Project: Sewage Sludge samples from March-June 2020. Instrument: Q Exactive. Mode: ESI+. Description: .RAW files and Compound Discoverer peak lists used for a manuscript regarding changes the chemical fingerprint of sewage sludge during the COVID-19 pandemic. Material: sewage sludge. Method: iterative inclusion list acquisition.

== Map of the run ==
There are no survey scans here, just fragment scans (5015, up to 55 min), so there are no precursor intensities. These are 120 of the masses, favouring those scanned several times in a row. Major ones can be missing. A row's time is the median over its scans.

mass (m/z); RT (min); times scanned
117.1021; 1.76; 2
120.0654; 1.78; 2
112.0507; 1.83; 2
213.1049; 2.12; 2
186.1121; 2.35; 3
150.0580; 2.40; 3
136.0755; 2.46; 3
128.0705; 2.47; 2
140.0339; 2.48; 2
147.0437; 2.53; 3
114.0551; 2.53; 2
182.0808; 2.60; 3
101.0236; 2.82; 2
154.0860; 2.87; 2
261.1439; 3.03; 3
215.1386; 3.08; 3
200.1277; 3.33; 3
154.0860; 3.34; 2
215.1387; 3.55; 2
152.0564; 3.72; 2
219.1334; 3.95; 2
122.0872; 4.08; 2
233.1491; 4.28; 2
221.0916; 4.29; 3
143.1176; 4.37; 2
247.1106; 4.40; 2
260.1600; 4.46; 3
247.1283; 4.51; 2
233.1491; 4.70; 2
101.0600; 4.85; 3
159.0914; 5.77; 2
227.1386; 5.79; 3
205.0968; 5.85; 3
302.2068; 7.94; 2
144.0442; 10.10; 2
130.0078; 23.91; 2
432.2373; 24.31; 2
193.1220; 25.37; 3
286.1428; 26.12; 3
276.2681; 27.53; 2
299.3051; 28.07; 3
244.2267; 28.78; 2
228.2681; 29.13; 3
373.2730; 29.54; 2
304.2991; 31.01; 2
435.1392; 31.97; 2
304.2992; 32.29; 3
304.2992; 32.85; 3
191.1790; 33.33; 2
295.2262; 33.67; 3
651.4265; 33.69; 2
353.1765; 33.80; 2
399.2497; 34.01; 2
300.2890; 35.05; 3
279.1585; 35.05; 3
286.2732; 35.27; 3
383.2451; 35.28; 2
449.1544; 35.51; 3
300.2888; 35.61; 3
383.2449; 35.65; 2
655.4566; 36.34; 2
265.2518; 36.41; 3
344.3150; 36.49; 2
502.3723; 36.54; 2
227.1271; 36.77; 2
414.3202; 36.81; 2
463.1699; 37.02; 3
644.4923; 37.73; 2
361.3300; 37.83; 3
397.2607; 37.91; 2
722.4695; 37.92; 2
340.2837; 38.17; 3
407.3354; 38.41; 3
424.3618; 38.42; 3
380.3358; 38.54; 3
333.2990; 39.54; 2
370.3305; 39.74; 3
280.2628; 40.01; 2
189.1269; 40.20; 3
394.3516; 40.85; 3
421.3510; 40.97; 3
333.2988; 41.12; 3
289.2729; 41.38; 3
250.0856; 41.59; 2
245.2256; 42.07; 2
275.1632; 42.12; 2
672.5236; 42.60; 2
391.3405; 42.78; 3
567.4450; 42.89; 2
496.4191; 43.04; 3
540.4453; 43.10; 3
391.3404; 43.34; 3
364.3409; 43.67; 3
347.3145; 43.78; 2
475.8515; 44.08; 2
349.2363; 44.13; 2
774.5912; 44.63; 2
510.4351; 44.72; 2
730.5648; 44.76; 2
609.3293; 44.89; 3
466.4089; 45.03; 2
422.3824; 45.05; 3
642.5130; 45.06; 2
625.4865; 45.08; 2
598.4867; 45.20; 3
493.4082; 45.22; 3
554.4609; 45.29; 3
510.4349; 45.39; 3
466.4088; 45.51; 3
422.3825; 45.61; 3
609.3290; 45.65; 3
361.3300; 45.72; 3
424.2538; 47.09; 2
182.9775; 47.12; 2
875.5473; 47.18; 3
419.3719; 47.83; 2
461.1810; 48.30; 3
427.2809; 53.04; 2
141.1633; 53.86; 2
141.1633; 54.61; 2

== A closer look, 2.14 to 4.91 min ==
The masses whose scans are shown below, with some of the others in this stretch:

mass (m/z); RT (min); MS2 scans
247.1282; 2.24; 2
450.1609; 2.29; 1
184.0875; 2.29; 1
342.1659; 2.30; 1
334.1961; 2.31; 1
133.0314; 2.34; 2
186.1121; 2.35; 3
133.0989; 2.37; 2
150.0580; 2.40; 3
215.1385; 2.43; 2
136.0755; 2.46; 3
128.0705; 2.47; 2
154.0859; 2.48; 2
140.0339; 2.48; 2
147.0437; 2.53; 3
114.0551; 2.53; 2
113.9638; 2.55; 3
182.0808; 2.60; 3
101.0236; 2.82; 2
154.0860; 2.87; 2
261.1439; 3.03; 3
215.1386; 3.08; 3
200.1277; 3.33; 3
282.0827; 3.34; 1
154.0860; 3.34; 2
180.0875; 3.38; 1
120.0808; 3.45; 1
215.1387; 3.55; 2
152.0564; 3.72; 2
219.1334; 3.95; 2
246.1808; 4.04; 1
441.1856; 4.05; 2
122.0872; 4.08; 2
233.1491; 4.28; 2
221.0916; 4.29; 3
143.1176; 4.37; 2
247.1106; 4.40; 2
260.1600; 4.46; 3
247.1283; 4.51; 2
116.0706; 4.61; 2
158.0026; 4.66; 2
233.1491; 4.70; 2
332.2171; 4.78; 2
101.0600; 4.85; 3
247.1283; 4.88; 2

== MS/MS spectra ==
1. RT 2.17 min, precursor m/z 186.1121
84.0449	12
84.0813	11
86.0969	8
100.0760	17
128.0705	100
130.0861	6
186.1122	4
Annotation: Ion formula C9H16NO3+; adduct and structure open.
Annotated peaks: m/z 84.0449 C4H6NO+; m/z 84.0813 C5H10N+; m/z 86.0969 C5H12N+; m/z 100.0760 C5H10NO+ (C4H6O2 lost); m/z 128.0705 C6H10NO2+ (C3H6O lost); m/z 130.0861 C6H12NO2+ (C3H4O lost); m/z 186.1122 precursor

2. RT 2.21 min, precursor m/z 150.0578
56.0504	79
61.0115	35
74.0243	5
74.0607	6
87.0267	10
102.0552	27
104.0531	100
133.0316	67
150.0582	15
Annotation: C5H11NO2S, seen as [M+H]+. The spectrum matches Methionine, CSCCC(N)C(=O)O (MSI level 2).
Annotated peaks: m/z 56.0504 C3H6N+ (C2H6O2S lost); m/z 61.0115 C2H5S+ (C3H7NO2 lost); m/z 74.0243 C2H4NO2+ (C3H8S lost); m/z 74.0607 C3H8NO+ (C2H4OS lost); m/z 87.0267 C4H7S+ (CH5NO2 lost); m/z 102.0552 C4H8NO2+ (CH4S lost); m/z 104.0531 C4H10NS+ (CH2O2 lost); m/z 133.0316 C5H9O2S+ (NH3 lost); m/z 150.0582 precursor

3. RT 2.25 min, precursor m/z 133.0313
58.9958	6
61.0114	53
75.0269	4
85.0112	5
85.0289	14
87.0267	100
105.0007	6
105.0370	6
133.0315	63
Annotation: Appears at about the same time as scan 2, and together they fit one molecule, C5H11NO2S, as [M+H]+ there and [M+H-NH3]+ here. That would make the ion C5H9O2S+.
Annotated peaks: m/z 58.9958 C2H3S+ (C3H6O2 lost); m/z 61.0114 C2H5S+ (C3H4O2 lost); m/z 75.0269 C3H7S+ (C2H2O2 lost); m/z 85.0112 C4H5S+ (CH4O2 lost); m/z 85.0289 C4H5O2+ (CH4S lost); m/z 87.0267 C4H7S+ (CH2O2 lost); m/z 105.0007 C3H5O2S+ (C2H4 lost); m/z 105.0370 C4H9OS+ (CO lost); m/z 133.0315 precursor

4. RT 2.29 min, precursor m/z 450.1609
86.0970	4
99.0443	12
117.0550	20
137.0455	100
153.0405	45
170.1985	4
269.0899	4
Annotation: By mass alone: 137.0455 C5H5N4O+, 117.0550 C5H9O3+, 99.0443 C5H7O2+. No confident formula. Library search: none.

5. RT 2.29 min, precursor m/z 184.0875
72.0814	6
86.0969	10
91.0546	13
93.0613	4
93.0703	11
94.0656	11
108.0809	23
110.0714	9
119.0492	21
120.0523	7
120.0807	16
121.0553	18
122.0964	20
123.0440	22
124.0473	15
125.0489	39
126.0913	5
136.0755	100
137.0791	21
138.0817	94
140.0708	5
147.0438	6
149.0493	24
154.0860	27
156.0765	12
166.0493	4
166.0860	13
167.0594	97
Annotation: Ion formula C9H12NO3+; adduct and structure open. The selected precursor is its M+2 isotope peak.

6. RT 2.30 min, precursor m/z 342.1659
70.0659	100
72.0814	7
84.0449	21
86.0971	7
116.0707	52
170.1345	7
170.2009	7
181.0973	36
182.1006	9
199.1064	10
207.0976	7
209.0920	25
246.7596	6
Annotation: By mass alone: 116.0707 C5H10NO2+, 84.0449 C4H6NO+, 72.0814 C4H10N+. Possible markers: 84.0449 (glutamate or glutamine fragment). No confident formula. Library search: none.

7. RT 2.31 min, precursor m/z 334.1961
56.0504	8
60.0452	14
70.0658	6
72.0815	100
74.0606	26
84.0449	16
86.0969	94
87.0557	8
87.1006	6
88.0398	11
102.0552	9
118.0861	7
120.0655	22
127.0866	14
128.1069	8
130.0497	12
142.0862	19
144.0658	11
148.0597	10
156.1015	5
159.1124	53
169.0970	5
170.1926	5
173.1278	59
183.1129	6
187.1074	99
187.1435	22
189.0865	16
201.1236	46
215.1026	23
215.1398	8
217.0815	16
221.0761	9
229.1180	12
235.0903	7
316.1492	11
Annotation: Ion formula probably C14H28N3O6+.
Annotated peaks: m/z 56.0504 C3H6N+; m/z 60.0452 C2H6NO+; m/z 70.0658 C4H8N+; m/z 72.0815 C4H10N+; m/z 74.0606 C3H8NO+; m/z 84.0449 C4H6NO+; m/z 86.0969 C5H12N+; m/z 87.0557 C3H7N2O+; m/z 88.0398 C3H6NO2+; m/z 102.0552 C4H8NO2+; m/z 118.0861 C5H12NO2+; m/z 120.0655 C4H10NO3+; m/z 127.0866 C6H11N2O+; m/z 128.1069 C7H14NO+; m/z 130.0497 C5H8NO3+; m/z 142.0862 C7H12NO2+; m/z 144.0658 C6H10NO3+; m/z 148.0597 C5H10NO4+; m/z 156.1015 C8H14NO2+; m/z 159.1124 C7H15N2O2+; m/z 169.0970 C8H13N2O2+; m/z 183.1129 C9H15N2O2+; m/z 187.1074 C8H15N2O3+; m/z 187.1435 C9H19N2O2+; m/z 189.0865 C7H13N2O4+; m/z 201.1236 C9H17N2O3+; m/z 215.1026 C9H15N2O4+; m/z 215.1398 C10H19N2O3+; m/z 217.0815 C8H13N2O5+; m/z 229.1180 C10H17N2O4+
Ranked candidates for C14H27N3O6 [M+H]+: Thr-Ile-Thr, CCC(C)C(NC(=O)C(N)C(C)O)C(=O)NC(C(=O)O)C(C)O 0.16; something else 0.84

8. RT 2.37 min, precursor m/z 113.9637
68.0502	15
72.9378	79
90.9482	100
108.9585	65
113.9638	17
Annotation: Reads as iron adduct ion (FeC2H4NO+).

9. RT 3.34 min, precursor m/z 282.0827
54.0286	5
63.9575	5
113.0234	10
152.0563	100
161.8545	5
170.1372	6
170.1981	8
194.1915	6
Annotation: Ion formula probably C10H12N5O5+.
Annotated peaks: m/z 113.0234 C5H5O3+
Ranked candidates for C10H11N5O5 [M+H]+: Nc1nc2c(ncn2C(C=O)OC(C=O)CO)c(=O)[nH]1 0.12; something else 0.88

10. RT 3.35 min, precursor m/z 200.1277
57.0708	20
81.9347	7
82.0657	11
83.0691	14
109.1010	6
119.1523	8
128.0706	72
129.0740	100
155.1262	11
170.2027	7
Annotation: Ion formula probably C10H18NO3+.

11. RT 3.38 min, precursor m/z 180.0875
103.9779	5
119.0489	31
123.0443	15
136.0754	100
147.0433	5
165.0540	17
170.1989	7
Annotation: By mass alone: 136.0754 C8H10NO+, 119.0489 C8H7O+. Possible markers: 136.0754 (tyrosine immonium). No confident formula. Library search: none.

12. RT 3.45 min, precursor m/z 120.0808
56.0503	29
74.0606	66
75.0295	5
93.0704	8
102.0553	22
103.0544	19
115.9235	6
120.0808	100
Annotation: Ion formula probably C8H10N+. Possibly formed in the source.

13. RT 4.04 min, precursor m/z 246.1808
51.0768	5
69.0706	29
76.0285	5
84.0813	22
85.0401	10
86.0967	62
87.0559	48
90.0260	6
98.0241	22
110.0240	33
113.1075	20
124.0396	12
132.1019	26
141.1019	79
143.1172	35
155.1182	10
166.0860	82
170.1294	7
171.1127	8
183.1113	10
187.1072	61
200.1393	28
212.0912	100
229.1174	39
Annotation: Neutral losses: C2H6O to 200.1393, C3H9N to 187.1072. By mass alone: 171.1127 C8H15N2O2+, 170.1294 C8H16N3O+, 155.1182 C8H15N2O+, 132.1019 C6H14NO2+, 113.1075 C6H13N2+, 87.0559 C3H7N2O+, 86.0967 C5H12N+, 85.0401 C3H5N2O+, 84.0813 C5H10N+. Possible markers: 86.0967 (leucine or isoleucine immonium), 84.0813 (lysine or pipecolate immonium). No confident formula. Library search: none.

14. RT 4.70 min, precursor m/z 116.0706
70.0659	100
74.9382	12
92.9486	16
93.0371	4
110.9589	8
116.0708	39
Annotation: Best structure, with high confidence: Proline, O=C(O)C1CCCN1 (C5H9NO2, [M+H]+). Class: Carboxylic acids and derivatives.
Annotated peaks: m/z 70.0659 C4H8N+ pyrrolinium (proline/pyrrolidine immonium); m/z 116.0708 precursor
Ranked candidates for C5H9NO2 [M+H]+: Proline, O=C(O)C1CCCN1 0.97; something else 0.03

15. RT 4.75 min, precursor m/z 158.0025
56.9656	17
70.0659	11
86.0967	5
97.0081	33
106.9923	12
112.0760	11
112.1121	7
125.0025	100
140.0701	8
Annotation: No confident formula. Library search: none.

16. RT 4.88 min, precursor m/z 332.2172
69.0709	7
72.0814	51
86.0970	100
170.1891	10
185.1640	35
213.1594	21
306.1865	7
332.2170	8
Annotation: C15H30N3O5+; most likely C15H29N3O5 as [M+H]+. No structure assigned.
Annotated peaks: m/z 69.0709 C5H9+; m/z 72.0814 C4H10N+; m/z 86.0970 C5H12N+; m/z 213.1594 C11H21N2O2+; m/z 332.2170 precursor
Ranked candidates for C15H29N3O5 [M+H]+: Leu-Val-Thr, CC(C)CC(N)C(=O)NC(C(=O)NC(C(=O)O)C(C)O)C(C)C 0.09; Ile-Val-Thr, CCC(C)C(N)C(=O)NC(C(=O)NC(C(=O)O)C(C)O)C(C)C 0.03; something else 0.88

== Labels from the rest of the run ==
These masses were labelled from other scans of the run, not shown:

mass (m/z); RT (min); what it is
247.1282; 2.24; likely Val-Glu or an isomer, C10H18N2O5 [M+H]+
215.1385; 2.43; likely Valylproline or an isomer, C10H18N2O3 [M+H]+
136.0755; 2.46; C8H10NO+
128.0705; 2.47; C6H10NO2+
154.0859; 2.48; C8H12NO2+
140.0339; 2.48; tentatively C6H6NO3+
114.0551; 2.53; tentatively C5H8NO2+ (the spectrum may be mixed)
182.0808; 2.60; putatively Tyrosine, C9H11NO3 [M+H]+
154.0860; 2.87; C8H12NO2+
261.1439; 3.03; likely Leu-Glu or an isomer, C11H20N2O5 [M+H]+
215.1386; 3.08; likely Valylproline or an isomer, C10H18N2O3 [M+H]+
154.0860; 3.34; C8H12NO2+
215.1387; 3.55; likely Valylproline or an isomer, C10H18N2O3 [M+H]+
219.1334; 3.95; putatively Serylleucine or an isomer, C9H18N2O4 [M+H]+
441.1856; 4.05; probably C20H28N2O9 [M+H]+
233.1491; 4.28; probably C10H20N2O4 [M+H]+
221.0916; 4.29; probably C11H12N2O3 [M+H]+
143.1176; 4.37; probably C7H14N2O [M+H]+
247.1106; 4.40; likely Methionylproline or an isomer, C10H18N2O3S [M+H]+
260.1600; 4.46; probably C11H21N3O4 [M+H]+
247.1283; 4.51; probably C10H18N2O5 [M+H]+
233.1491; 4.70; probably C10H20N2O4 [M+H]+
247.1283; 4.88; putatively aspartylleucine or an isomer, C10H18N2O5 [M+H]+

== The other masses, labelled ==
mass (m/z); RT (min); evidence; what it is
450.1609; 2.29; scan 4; unassigned
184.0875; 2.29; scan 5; perhaps an isotope peak of C9H12NO3+
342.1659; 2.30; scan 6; unassigned
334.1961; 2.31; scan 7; tentatively C14H28N3O6+
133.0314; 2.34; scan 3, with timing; probably [M+H-NH3]+ of the molecule that gives 150.0580 (putatively Methionine)
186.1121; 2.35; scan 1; C9H16NO3+
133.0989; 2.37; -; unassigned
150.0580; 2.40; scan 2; putatively Methionine, C5H11NO2S [M+H]+
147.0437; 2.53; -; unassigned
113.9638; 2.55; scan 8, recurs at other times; probably an iron adduct ion (perhaps background, or a peak's tail)
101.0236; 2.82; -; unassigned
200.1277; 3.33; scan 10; tentatively C10H18NO3+
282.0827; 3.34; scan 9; tentatively C10H12N5O5+
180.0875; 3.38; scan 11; unassigned
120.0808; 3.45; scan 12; tentatively C8H10N+
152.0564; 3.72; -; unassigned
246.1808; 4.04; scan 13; unassigned
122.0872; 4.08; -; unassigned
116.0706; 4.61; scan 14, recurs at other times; Proline, C5H9NO2 [M+H]+ (perhaps background, or a peak's tail)
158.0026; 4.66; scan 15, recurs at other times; unassigned (perhaps background, or a peak's tail)
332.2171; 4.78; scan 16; probably C15H29N3O5 [M+H]+
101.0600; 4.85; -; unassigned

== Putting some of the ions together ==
- At 2.40 min, 2 masses probably come from one molecule, putatively Methionine (C5H11NO2S): 150.0580 [M+H]+ and 133.0314 [M+H-NH3]+.